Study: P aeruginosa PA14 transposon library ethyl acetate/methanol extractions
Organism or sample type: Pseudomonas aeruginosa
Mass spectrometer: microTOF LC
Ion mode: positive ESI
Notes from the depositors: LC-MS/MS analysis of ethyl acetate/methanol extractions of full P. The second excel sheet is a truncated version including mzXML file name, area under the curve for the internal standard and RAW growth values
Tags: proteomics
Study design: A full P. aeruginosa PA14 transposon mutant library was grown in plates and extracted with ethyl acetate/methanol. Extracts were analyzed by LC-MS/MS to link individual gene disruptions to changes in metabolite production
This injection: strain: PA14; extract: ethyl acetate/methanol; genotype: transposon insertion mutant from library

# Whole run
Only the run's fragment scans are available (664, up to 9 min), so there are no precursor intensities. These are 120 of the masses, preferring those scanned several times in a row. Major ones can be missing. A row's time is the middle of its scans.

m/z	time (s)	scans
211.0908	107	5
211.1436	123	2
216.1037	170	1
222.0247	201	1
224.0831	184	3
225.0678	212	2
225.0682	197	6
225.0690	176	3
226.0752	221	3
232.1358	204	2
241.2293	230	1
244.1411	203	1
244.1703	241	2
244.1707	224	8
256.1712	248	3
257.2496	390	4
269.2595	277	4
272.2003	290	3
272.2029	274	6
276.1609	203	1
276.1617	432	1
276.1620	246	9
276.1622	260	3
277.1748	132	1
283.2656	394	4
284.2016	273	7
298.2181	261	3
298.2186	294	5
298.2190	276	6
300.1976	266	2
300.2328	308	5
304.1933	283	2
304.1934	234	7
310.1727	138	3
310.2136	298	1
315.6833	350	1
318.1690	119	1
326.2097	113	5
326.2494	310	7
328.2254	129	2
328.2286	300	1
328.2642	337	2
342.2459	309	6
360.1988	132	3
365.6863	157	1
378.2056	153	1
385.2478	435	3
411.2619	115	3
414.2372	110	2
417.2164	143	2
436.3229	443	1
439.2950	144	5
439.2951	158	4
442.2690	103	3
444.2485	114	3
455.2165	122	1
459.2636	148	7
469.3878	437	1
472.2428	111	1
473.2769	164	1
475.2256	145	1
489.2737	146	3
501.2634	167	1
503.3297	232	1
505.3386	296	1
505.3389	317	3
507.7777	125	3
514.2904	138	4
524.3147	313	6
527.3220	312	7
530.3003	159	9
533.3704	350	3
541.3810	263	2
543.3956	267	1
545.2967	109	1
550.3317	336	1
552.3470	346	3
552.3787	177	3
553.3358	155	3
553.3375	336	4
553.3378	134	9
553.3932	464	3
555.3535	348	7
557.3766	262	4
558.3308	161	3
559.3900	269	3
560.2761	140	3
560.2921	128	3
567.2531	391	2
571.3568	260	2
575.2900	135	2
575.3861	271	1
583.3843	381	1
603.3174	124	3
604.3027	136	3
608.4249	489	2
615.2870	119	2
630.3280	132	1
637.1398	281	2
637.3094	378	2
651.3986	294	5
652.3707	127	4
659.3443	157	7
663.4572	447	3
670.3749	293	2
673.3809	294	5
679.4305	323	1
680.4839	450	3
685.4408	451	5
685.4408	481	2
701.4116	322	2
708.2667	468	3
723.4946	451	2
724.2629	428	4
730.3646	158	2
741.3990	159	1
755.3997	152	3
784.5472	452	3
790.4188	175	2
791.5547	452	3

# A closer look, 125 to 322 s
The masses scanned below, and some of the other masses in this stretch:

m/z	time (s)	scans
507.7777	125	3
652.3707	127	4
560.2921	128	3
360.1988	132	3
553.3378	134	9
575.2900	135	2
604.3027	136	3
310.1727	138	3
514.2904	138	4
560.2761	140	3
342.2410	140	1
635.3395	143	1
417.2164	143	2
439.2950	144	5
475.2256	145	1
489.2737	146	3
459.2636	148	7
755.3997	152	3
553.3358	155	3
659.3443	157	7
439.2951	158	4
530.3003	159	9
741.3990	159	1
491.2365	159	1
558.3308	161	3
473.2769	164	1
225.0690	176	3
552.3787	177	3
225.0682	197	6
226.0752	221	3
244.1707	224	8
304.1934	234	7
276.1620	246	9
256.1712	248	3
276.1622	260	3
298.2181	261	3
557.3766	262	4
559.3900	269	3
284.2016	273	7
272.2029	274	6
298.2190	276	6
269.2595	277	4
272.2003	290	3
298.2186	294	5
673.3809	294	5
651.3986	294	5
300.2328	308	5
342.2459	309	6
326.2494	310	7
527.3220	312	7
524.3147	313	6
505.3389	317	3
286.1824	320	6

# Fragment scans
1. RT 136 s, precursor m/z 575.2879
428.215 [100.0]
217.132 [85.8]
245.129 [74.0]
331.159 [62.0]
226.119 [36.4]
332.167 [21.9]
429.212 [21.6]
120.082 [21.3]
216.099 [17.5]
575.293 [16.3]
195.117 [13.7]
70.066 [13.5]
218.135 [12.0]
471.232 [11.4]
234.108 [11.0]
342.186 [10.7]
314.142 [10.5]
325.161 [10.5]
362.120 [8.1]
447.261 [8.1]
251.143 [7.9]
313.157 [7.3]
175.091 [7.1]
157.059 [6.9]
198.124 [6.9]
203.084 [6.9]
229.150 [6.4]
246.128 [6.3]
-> [M+H]+ of C27H38N6O8; a weak lead is NC(=O)CCC(NC(=O)C1CCCN1C(=O)C1CCCN1C(=O)C(N)Cc1ccccc1)C(=O)NC(CO)C(=O)O or something close to it. This scan alone may not settle the call. Estimated probability 0.66.
Peak assignments: 70.066 = C4H8N+; 120.082 = C8H10N+; 195.117 = C15H15+; 198.124 = C9H16N3O2+; 203.084 = C16H11+; 216.099 = C8H14N3O4+; 217.132 = C13H17N2O+; 226.119 = C10H16N3O3+; 234.108 = C8H16N3O5+; 245.129 = C14H17N2O2+; 246.128 = C18H16N+; 251.143 = C18H19O+; 362.120 = C18H20NO7+; 471.232 = C23H31N6O5+

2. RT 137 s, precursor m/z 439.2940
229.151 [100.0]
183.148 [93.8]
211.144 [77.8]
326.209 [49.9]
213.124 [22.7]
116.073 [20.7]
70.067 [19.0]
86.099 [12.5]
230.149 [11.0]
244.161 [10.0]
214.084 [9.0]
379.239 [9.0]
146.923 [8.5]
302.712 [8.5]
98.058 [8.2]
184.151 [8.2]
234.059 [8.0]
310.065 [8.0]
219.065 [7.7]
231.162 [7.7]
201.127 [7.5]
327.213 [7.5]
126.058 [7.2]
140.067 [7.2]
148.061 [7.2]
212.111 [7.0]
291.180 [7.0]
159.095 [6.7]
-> C22H39N4O5+; most likely C22H38N4O5 as [M+H]+. No structure assigned. This scan alone may not settle the call. Estimated probability 0.91.
Candidates for C22H38N4O5 [M+H]+, with the chance of each: CCC(C)C(N)C(=O)N1CCCC1C(=O)NC(CC(C)C)C(=O)N1CCCC1C(=O)O (in silico) (0.06); CC(C)CC(N)C(=O)N1CCCC1C(=O)NC(CC(C)C)C(=O)N1CCCC1C(=O)O (in silico) (0.06); CCC(C)C(NC(=O)C1CCCN1C(=O)C(N)CC(C)C)C(=O)N1CCCC1C(=O)O (in silico) (0.04); none of these (0.84)
Peak assignments: 70.067 = C4H8N+; 148.061 = C5H10NO4+; 183.148 = C10H19N2O+; 201.127 = C14H17O+; 211.144 = C11H19N2O2+; 213.124 = C10H17N2O3+; 230.149 = C10H20N3O3+; 231.162 = C13H19N4+; 291.180 = C15H23N4O2+

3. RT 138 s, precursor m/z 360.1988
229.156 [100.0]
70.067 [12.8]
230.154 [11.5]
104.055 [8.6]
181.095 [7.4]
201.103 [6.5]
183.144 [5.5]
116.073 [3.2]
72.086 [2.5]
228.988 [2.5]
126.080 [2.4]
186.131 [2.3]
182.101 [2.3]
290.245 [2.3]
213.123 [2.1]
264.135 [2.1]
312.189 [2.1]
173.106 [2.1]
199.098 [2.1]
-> Tentative composition C16H30N3O4S+. This scan alone may not settle the call. Estimated probability 0.69.
Candidates for C16H29N3O4S [M+H]+, with the chance of each: Met-Pro-Ile, CCC(C)C(NC(=O)C1CCCN1C(=O)C(N)CCSC)C(=O)O (0.13); CSCCC(N)C(=O)N1CCC(C(=O)NC(C(=O)O)C(C)C)CC1 (0.11); Met-Pro-Leu, CSCCC(N)C(=O)N1CCCC1C(=O)NC(CC(C)C)C(=O)O (0.04); Met-Ile-Pro, CCC(C)C(NC(=O)C(N)CCSC)C(=O)N1CCCC1C(=O)O (0.03); none of these (0.69)
Peak assignments: 70.067 = C4H8N+; 201.103 = C9H17N2OS+; 229.156 = C11H21N2O3+; 230.154 = C15H20NO+

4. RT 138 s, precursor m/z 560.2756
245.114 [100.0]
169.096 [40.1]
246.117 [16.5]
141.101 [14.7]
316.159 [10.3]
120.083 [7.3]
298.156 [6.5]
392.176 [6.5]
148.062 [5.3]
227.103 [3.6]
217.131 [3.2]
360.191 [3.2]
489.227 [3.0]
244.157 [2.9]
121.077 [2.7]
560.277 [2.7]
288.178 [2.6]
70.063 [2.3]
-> [M+H]+ of C27H37N5O8; probably CC(N)C(=O)N1CCCC1C(=O)NC(Cc1ccccc1)C(=O)N1CCCC1C(=O)NC(CCC(=O)O)C(=O)O or a near isomer. Estimated probability 0.77.
Peak assignments: 120.083 = C8H10N+; 148.062 = C6H6N5+; 245.114 = C10H17N2O5+; 392.176 = C14H26N5O8+; 560.277 = precursor

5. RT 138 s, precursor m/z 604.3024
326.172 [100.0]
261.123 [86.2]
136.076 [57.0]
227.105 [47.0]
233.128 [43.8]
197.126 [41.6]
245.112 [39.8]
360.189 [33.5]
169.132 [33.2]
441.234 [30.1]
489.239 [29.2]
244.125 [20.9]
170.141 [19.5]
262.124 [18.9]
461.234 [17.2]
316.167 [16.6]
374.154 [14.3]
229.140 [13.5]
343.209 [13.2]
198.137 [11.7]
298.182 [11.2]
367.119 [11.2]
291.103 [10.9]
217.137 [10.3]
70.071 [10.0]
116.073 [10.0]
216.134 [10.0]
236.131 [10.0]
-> [M+H]+ of C29H41N5O9; a weak lead is beta-casochemotide-1, CC(C)C(NC(=O)C1CCCN1C(=O)C(N)Cc1ccc(O)cc1)C(=O)NC(CCC(=O)O)C(=O)N1CCCC1C(=O)O or something close to it. This scan alone may not settle the call. Estimated probability 0.51.
Candidates for C29H41N5O9 [M+H]+, with the chance of each: beta-casochemotide-1, CC(C)C(NC(=O)C1CCCN1C(=O)C(N)Cc1ccc(O)cc1)C(=O)NC(CCC(=O)O)C(=O)N1CCCC1C(=O)O (0.37); none of these (0.63)
Peak assignments: 136.076 = C8H10NO+; 170.141 = C7H16N5+; 197.126 = C5H17N4O4+; 216.134 = C9H18N3O3+; 233.128 = C13H17N2O2+; 244.125 = C5H18N5O6+; 245.112 = C10H17N2O5+; 261.123 = C14H17N2O3+; 291.103 = C19H15O3+; 298.182 = C19H24NO2+; 367.119 = C21H19O6+; 374.154 = C15H24N3O8+; 489.239 = C24H33N4O7+

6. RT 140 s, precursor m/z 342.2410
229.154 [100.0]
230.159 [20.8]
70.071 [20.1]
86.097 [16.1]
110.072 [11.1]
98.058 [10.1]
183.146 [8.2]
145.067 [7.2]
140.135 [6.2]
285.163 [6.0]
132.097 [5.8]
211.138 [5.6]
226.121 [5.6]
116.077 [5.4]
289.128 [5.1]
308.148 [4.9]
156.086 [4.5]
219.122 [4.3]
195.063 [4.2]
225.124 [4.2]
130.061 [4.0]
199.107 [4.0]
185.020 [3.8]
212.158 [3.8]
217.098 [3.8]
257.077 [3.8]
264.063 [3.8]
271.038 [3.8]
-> Tentative composition C17H32N3O4+. Estimated probability 0.53.
Candidates for C17H31N3O4 [M+H]+, with the chance of each: diprotin A, CCC(C)C(N)C(=O)N1CCCC1C(=O)NC(C(=O)O)C(C)CC (0.23); none of these (0.77)
Peak assignments: 86.097 = C5H12N+; 98.058 = C5H8NO+; 110.072 = C5H8N3+; 225.124 = C11H17N2O3+; 229.154 = C11H21N2O3+

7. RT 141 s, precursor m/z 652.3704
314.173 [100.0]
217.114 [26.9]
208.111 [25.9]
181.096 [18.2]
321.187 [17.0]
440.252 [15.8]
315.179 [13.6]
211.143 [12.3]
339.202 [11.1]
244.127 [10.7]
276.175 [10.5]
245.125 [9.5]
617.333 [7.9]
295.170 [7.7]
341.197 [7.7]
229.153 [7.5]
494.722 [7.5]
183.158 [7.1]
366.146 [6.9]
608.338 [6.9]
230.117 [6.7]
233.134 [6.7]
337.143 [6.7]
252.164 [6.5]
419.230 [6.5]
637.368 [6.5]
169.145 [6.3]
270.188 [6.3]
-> C30H50N7O9+; most likely C30H49N7O9 as [M+H]+. No structure assigned. This scan alone may not settle the call. Estimated probability 0.73.
Peak assignments: 169.145 = C8H17N4+; 181.096 = C9H13N2O2+; 208.111 = C15H14N+; 229.153 = C11H21N2O3+; 245.125 = C9H17N4O4+; 252.164 = C8H22N5O4+; 608.338 = C28H46N7O8+ (C2H4O lost); 617.333 = C30H45N6O8+ (H2O + NH3 lost)

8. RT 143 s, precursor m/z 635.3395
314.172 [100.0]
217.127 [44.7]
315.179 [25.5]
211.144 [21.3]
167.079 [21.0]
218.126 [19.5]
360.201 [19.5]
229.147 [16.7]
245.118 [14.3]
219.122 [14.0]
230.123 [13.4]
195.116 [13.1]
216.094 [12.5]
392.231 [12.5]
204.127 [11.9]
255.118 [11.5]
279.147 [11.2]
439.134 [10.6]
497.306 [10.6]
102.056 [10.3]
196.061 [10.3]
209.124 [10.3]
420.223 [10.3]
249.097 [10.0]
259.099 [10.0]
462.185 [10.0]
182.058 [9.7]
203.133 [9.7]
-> Tentative composition C30H47N6O9+. This scan alone may not settle the call. Estimated probability 0.73.
Peak assignments: 102.056 = C4H8NO2+; 195.116 = C15H15+; 209.124 = C6H17N4O4+; 211.144 = C11H19N2O2+; 218.126 = C7H16N5O3+; 229.147 = C13H17N4+; 230.123 = C8H16N5O3+; 462.185 = C22H28N3O8+

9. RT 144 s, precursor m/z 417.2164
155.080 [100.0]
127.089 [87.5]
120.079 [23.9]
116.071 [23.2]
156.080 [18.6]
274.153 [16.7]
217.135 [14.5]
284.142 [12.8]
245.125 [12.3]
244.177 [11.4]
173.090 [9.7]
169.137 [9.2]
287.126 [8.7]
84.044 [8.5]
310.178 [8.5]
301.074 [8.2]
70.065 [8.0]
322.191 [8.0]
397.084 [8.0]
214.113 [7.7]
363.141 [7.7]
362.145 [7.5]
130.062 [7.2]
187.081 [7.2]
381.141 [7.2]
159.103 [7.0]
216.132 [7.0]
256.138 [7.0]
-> Tentative composition C21H29N4O5+. This scan alone may not settle the call. Estimated probability 0.77.
Candidates for C21H28N4O5 [M+H]+, with the chance of each: NC(Cc1ccccc1)C(=O)N1CCCC1C(=O)NCC(=O)N1CCCC1C(=O)O (0.12); NCC(=O)N1CCCC1C(=O)NC(Cc1ccccc1)C(=O)N1CCCC1C(=O)O (in silico) (0.04); O=C(CNC(=O)C1CCCN1)NC(Cc1ccccc1)C(=O)N1CCCC1C(=O)O (in silico) (0.03); none of these (0.81)
Peak assignments: 70.065 = C4H8N+; 84.044 = C4H6NO+; 116.071 = C5H10NO2+; 120.079 = C8H10N+; 130.062 = C4H8N3O2+; 155.080 = C7H11N2O2+; 156.080 = C11H10N+; 159.103 = C8H15O3+; 187.081 = C6H11N4O3+; 216.132 = C9H18N3O3+; 217.135 = C13H17N2O+; 245.125 = C9H17N4O4+; 274.153 = C15H20N3O2+; 284.142 = C16H18N3O2+; 322.191 = C20H24N3O+ (CH5NO4 lost)

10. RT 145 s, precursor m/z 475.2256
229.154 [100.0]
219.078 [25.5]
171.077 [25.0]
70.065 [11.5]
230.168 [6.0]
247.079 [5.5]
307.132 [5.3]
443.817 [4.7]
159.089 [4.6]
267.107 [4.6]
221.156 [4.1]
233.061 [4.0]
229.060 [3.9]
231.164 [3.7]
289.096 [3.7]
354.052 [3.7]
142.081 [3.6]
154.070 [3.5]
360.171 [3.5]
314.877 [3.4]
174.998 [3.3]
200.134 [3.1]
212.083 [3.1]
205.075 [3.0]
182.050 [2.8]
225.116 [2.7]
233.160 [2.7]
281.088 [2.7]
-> C20H35N4O7S+; most likely C20H34N4O7S as [M+H]+. No structure assigned. This scan alone may not settle the call. Estimated probability 0.86.
Peak assignments: 70.065 = C4H8N+; 171.077 = C7H11N2O3+; 229.154 = C11H21N2O3+

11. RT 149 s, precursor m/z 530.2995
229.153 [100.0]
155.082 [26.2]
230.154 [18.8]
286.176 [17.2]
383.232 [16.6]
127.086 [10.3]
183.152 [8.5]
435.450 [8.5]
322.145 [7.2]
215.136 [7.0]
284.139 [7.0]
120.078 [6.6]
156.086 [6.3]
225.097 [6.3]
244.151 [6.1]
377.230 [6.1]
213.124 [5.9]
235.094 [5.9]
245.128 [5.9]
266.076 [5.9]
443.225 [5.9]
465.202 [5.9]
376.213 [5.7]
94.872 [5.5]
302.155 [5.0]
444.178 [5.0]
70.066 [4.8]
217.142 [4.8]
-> [M+H]+ of C27H39N5O6; a weak lead is CCC(C)C(NC(=O)C1CCCN1C(=O)CNC(=O)C1CCCN1C(=O)C(N)Cc1ccccc1)C(=O)O or something close to it. This scan alone may not settle the call. Estimated probability 0.51.
Candidates for C27H39N5O6 [M+H]+, with the chance of each: CCC(C)C(NC(=O)C1CCCN1C(=O)CNC(=O)C1CCCN1C(=O)C(N)Cc1ccccc1)C(=O)O (0.29); CC(C)CC(NC(=O)C1CCCN1C(=O)CNC(=O)C1CCCN1C(=O)C(N)Cc1ccccc1)C(=O)O (in silico) (0.07); CCC(C)C(NC(=O)C1CCCN1C(=O)C(Cc1ccccc1)NC(=O)C1CCCN1C(=O)CN)C(=O)O (0.03); none of these (0.61)
Peak assignments: 70.066 = C4H8N+; 127.086 = C6H11N2O+; 155.082 = C7H11N2O2+; 213.124 = C10H17N2O3+; 225.097 = C9H13N4O3+; 229.153 = C11H21N2O3+; 235.094 = C8H15N2O6+; 245.128 = C14H17N2O2+; 266.076 = C11H12N3O5+; 284.139 = C16H18N3O2+; 286.176 = C13H24N3O4+; 322.145 = C20H20NO3+; 376.213 = C21H30NO5+; 443.225 = C23H31N4O5+ (C4H9NO lost)

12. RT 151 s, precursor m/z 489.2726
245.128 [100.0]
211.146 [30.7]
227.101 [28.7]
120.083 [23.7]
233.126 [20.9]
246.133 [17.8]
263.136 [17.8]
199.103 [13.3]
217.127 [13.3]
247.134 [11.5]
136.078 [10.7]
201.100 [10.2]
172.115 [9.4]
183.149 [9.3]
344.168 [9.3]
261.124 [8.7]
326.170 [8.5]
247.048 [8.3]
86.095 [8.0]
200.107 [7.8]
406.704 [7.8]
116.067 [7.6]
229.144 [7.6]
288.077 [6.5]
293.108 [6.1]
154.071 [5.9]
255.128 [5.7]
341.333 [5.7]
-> [M+H]+ of C25H36N4O6; a weak lead is CC(C)CC(N)C(=O)N1CCCC1C(=O)NC(Cc1ccc(O)cc1)C(=O)N1CCCC1C(=O)O or something close to it. This scan alone may not settle the call. Estimated probability 0.52.
Candidates for C25H36N4O6 [M+H]+, with the chance of each: CC(C)CC(N)C(=O)N1CCCC1C(=O)NC(Cc1ccc(O)cc1)C(=O)N1CCCC1C(=O)O (0.30); CCC(C)C(N)C(=O)N1CCCC1C(=O)NC(Cc1ccc(O)cc1)C(=O)N1CCCC1C(=O)O (in silico) (0.05); none of these (0.65)
Peak assignments: 86.095 = C5H12N+; 154.071 = C4H12NO5+; 183.149 = C10H19N2O+; 199.103 = C4H15N4O5+; 200.107 = C13H14NO+; 217.127 = C8H17N4O3+; 227.101 = C10H15N2O4+; 245.128 = C14H17N2O2+; 255.128 = C7H19N4O6+; 326.170 = C15H24N3O5+

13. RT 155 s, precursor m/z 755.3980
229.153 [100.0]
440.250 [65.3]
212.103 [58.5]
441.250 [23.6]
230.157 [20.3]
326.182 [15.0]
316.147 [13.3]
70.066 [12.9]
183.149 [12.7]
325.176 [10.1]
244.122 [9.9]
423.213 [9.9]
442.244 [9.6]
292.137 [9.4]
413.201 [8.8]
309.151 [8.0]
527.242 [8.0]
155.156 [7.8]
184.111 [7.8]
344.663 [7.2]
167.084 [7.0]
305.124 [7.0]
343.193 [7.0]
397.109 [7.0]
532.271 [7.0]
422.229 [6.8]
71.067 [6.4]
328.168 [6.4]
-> C33H55N8O12+; most likely C33H54N8O12 as [M+H]+. No structure assigned. Estimated probability 0.83.
Peak assignments: 70.066 = C4H8N+; 155.156 = C9H19N2+; 167.084 = C13H11+; 183.149 = C10H19N2O+; 184.111 = C13H14N+; 212.103 = C9H14N3O3+; 244.122 = C12H14N5O+

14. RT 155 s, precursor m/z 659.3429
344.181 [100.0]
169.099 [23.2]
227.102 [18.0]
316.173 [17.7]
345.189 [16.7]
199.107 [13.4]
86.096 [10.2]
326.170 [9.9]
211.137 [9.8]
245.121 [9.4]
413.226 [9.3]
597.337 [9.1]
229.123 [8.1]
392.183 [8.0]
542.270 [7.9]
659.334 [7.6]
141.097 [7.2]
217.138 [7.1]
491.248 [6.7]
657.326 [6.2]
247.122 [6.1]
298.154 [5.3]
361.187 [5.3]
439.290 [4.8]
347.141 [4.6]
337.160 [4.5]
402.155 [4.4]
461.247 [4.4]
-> C32H47N6O9+; most likely C32H46N6O9 as [M+H]+. No structure assigned. This scan alone may not settle the call. Estimated probability 0.92.
Candidates for C32H46N6O9 [M+H]+, with the chance of each: CC(N)C(=O)N1CCCC1C(=O)NC(Cc1ccccc1)C(=O)N1CCCC1C(=O)NC(CCC(=O)O)C(=O)NC(C(=O)O)C(C)C (in silico) (0.20); none of these (0.80)
Peak assignments: 86.096 = C5H12N+; 169.099 = C8H13N2O2+; 199.107 = C9H15N2O3+; 217.138 = C7H17N6O2+; 247.122 = C17H15N2+; 597.337 = C31H45N6O6+ (CH2O3 lost); 659.334 = precursor

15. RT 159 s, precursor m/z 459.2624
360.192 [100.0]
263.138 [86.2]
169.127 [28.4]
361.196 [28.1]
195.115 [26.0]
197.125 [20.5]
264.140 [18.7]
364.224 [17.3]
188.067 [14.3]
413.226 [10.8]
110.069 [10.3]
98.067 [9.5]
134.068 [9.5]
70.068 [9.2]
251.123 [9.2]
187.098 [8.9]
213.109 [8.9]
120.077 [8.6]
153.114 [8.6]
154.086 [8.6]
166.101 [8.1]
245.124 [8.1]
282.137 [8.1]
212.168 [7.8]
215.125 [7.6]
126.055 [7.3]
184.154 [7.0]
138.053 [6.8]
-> C24H35N4O5+; most likely C24H34N4O5 as [M+H]+. No structure assigned. This scan alone may not settle the call. Estimated probability 0.71.
Candidates for C24H34N4O5 [M+H]+, with the chance of each: CC(C)C(N)C(=O)N1CCCC1C(=O)N1CCCC1C(=O)NC(Cc1ccccc1)C(=O)O (in silico) (0.09); CC(C)C(NC(=O)C1CCCN1)C(=O)N1CCCC1C(=O)NC(Cc1ccccc1)C(=O)O (in silico) (0.04); CC(C)C(N)C(=O)N1CCCC1C(=O)NC(Cc1ccccc1)C(=O)N1CCCC1C(=O)O (in silico) (0.03); none of these (0.84)
Peak assignments: 120.077 = C3H10N3O2+; 126.055 = C6H8NO2+; 153.114 = C7H13N4+; 154.086 = C8H12NO2+; 188.067 = C6H10N3O4+; 197.125 = C5H17N4O4+; 245.124 = C9H17N4O4+; 263.138 = C14H19N2O3+; 360.192 = C19H26N3O4+ (C5H9NO lost); 364.224 = C19H30N3O4+ (C5H5NO lost)

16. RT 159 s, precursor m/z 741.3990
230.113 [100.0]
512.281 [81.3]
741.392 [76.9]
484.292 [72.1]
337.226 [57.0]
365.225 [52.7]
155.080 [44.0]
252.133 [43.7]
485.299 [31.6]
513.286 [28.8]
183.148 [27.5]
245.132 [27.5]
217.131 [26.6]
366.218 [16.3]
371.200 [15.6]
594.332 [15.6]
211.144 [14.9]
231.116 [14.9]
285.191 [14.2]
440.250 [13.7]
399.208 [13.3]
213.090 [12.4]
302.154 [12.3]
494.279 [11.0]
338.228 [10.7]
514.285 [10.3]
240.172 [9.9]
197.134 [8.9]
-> [M+H]+ of C36H52N8O9; a weak lead is CCC(C)C(NC(=O)C1CCCN1C(=O)CNC(=O)C1CCCN1C(=O)C(N)Cc1ccccc1)C(=O)N1CCCC1C(=O)NC(CC(N)=O)C(=O)O or something close to it. Estimated probability 0.53.
Peak assignments: 183.148 = C10H19N2O+; 211.144 = C11H19N2O2+; 217.131 = C8H17N4O3+; 240.172 = C12H22N3O2+; 741.392 = precursor

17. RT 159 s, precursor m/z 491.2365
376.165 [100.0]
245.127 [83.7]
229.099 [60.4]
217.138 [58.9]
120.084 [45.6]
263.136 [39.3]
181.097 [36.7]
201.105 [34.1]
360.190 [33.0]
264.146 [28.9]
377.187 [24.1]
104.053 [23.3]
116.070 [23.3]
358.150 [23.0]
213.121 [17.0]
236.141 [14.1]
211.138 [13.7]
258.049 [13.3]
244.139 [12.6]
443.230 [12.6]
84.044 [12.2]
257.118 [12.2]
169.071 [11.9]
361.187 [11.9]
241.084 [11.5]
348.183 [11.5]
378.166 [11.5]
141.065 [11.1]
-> Tentative composition C24H35N4O5S+. Estimated probability 0.58.
Candidates for C24H34N4O5S [M+H]+, with the chance of each: CSCCC(N)C(=O)N1CCCC1C(=O)NC(Cc1ccccc1)C(=O)N1CCCC1C(=O)O (in silico) (0.11); none of these (0.89)
Peak assignments: 84.044 = C4H6NO+; 104.053 = C4H10NS+; 116.070 = C5H10NO2+; 120.084 = C5H14NS+; 141.065 = C6H9N2O2+; 169.071 = C6H9N4O2+; 181.097 = C9H13N2O2+; 201.105 = C9H17N2OS+; 211.138 = C6H19N4O4+; 213.121 = C5H17N4O5+; 217.138 = C10H21N2OS+; 244.139 = C12H22NO2S+; 258.049 = C12H8N3O4+; 360.190 = C19H26N3O4+; 443.230 = C23H31N4O5+ (CH4S lost)

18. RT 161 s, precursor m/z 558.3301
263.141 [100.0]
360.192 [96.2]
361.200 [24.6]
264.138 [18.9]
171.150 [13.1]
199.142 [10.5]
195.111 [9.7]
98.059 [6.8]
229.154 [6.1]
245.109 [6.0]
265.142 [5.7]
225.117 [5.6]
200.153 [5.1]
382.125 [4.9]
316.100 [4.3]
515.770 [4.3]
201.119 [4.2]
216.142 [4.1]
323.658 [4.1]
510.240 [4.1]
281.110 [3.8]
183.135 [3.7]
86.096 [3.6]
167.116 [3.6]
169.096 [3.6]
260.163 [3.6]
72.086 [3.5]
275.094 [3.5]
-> [M+H]+ of C29H43N5O6; a weak lead is CC(C)C(N)C(=O)NC(C(=O)N1CCCC1C(=O)N1CCCC1C(=O)NC(Cc1ccccc1)C(=O)O)C(C)C or something close to it. Estimated probability 0.64.
Peak assignments: 171.150 = C9H19N2O+; 225.117 = C6H17N4O5+; 229.154 = C11H21N2O3+; 245.109 = C17H13N2+; 264.138 = C18H18NO+; 361.200 = C21H29O5+

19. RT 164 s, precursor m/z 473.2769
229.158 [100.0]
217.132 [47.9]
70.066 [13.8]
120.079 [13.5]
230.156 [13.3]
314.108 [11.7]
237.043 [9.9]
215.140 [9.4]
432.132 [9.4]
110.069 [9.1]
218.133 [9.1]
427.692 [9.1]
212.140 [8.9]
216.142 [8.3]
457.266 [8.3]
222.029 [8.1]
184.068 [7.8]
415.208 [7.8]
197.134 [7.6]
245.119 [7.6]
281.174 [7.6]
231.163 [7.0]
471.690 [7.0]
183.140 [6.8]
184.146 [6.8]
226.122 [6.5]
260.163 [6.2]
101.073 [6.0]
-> C25H37N4O5+; most likely C25H36N4O5 as [M+H]+. No structure assigned. Estimated probability 0.91. Likely class: Polypeptides. This scan alone may not settle the call.
Candidates for C25H36N4O5 [M+H]+, with the chance of each: CCC(C)C(NC(=O)C1CCCN1C(=O)C(Cc1ccccc1)NC(=O)C1CCCN1)C(=O)O (in silico) (0.17); CC(C)CC(NC(=O)C1CCCN1C(=O)C(Cc1ccccc1)NC(=O)C1CCCN1)C(=O)O (in silico) (0.03); none of these (0.80)
Peak assignments: 70.066 = C4H8N+; 120.079 = C8H10N+; 197.134 = C15H17+; 212.140 = C10H18N3O2+; 215.140 = C10H19N2O3+; 217.132 = C13H17N2O+; 226.122 = C15H16NO+; 229.158 = C16H21O+; 230.156 = C15H20NO+; 245.119 = C15H17O3+

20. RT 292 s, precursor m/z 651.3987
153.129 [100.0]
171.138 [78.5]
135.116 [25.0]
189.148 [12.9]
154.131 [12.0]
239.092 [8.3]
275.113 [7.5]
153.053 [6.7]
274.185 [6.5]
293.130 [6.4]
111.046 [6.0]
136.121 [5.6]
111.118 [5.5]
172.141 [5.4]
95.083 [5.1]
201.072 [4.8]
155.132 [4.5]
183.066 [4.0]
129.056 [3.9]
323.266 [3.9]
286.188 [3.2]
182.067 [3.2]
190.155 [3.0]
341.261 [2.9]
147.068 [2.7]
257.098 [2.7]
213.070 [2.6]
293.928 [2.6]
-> The ion is C32H59O13+. Estimated probability 1.00. Likely class: Fatty Acyls.
Peak assignments: 111.118 = C8H15+; 135.116 = C10H15+; 153.053 = C8H9O3+; 153.129 = C10H17O+; 171.138 = C10H19O2+; 189.148 = C10H21O3+; 201.072 = C16H9+; 239.092 = C12H15O5+; 275.113 = C12H19O7+; 293.130 = C23H17+

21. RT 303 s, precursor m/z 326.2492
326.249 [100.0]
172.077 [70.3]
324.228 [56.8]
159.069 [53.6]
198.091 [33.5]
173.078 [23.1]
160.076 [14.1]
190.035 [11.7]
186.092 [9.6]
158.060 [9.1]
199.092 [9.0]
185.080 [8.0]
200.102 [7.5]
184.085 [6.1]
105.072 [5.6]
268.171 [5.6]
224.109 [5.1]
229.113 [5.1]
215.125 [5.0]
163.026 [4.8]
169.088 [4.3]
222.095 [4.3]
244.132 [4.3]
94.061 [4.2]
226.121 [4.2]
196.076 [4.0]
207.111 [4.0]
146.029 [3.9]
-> C22H32NO+; most likely C22H31NO as [M+H]+. No structure assigned. Estimated probability 0.95.
Peak assignments: 158.060 = C10H8NO+; 160.076 = C10H10NO+; 172.077 = C11H10NO+; 186.092 = C12H12NO+; 198.091 = C13H12NO+; 226.121 = C15H16NO+; 268.171 = C18H22NO+ (C4H10 lost); 326.249 = precursor

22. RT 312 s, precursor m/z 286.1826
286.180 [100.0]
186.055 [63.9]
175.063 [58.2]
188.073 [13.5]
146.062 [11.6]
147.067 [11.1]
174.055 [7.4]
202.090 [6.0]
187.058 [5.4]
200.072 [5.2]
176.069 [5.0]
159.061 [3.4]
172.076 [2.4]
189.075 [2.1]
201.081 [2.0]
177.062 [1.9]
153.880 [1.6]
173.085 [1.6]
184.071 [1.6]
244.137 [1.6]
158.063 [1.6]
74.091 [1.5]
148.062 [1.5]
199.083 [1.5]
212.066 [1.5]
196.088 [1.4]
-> C18H24NO2+; most likely C18H23NO2 as [M+H]+. No structure assigned. Estimated probability 0.95. Likely class: Quinolines and derivatives.
Peak assignments: 146.062 = C9H8NO+; 174.055 = C10H8NO2+; 186.055 = C11H8NO2+; 188.073 = C11H10NO2+ (C7H14 lost); 200.072 = C12H10NO2+ (C6H14 lost); 286.180 = precursor

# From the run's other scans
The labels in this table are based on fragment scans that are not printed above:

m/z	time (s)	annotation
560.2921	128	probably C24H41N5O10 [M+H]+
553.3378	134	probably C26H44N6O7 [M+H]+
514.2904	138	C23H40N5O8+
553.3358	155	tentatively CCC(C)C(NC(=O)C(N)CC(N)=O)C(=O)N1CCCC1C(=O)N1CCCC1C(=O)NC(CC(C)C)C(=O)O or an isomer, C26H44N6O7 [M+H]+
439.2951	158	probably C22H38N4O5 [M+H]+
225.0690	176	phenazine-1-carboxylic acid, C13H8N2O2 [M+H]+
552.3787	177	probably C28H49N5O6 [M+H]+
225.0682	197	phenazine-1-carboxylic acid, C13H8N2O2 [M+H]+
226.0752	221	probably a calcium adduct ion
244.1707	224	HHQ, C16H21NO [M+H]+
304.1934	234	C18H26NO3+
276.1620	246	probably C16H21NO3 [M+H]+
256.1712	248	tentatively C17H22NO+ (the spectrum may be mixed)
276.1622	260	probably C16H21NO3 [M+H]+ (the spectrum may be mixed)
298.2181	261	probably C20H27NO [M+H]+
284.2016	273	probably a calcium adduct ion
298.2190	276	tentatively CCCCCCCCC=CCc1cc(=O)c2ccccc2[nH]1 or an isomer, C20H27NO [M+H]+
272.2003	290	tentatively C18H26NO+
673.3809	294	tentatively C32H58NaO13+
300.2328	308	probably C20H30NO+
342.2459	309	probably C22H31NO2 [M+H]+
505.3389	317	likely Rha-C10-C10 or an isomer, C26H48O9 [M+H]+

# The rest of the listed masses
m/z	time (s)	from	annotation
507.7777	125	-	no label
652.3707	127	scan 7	probably C30H49N7O9 [M+H]+
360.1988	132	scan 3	tentatively C16H30N3O4S+
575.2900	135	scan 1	tentatively NC(=O)CCC(NC(=O)C1CCCN1C(=O)C1CCCN1C(=O)C(N)Cc1ccccc1)C(=O)NC(CO)C(=O)O or an isomer, C27H38N6O8 [M+H]+
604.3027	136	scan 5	tentatively beta-casochemotide-1 or an isomer, C29H41N5O9 [M+H]+
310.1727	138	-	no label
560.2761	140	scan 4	likely CC(N)C(=O)N1CCCC1C(=O)NC(Cc1ccccc1)C(=O)N1CCCC1C(=O)NC(CCC(=O)O)C(=O)O or an isomer, C27H37N5O8 [M+H]+
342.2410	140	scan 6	tentatively C17H32N3O4+
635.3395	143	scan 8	tentatively C30H47N6O9+
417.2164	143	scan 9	tentatively C21H29N4O5+
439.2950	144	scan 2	probably C22H38N4O5 [M+H]+
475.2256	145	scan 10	probably C20H34N4O7S [M+H]+
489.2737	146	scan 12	tentatively CC(C)CC(N)C(=O)N1CCCC1C(=O)NC(Cc1ccc(O)cc1)C(=O)N1CCCC1C(=O)O or an isomer, C25H36N4O6 [M+H]+
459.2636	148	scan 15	probably C24H34N4O5 [M+H]+
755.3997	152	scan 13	probably C33H54N8O12 [M+H]+
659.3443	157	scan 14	probably C32H46N6O9 [M+H]+
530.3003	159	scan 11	tentatively CCC(C)C(NC(=O)C1CCCN1C(=O)CNC(=O)C1CCCN1C(=O)C(N)Cc1ccccc1)C(=O)O or an isomer, C27H39N5O6 [M+H]+
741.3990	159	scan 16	tentatively CCC(C)C(NC(=O)C1CCCN1C(=O)CNC(=O)C1CCCN1C(=O)C(N)Cc1ccccc1)C(=O)N1CCCC1C(=O)NC(CC(N)=O)C(=O)O or an isomer, C36H52N8O9 [M+H]+
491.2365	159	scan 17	tentatively C24H35N4O5S+
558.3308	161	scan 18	tentatively CC(C)C(N)C(=O)NC(C(=O)N1CCCC1C(=O)N1CCCC1C(=O)NC(Cc1ccccc1)C(=O)O)C(C)C or an isomer, C29H43N5O6 [M+H]+
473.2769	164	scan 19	probably C25H36N4O5 [M+H]+
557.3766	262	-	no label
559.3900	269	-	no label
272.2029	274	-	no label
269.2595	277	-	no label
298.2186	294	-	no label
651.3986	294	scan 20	C32H59O13+
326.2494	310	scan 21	probably C22H31NO [M+H]+
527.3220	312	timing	probably [M+Na]+ of the molecule that gives 505.3389 (likely Rha-C10-C10 or an isomer)
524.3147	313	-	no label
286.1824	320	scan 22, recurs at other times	probably C18H23NO2 [M+H]+ (perhaps background, or a peak's tail)

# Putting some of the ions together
- At 317 s, 2 masses probably come from one molecule, likely Rha-C10-C10 or an isomer (C26H48O9): 505.3389 [M+H]+ and 527.3220 [M+Na]+.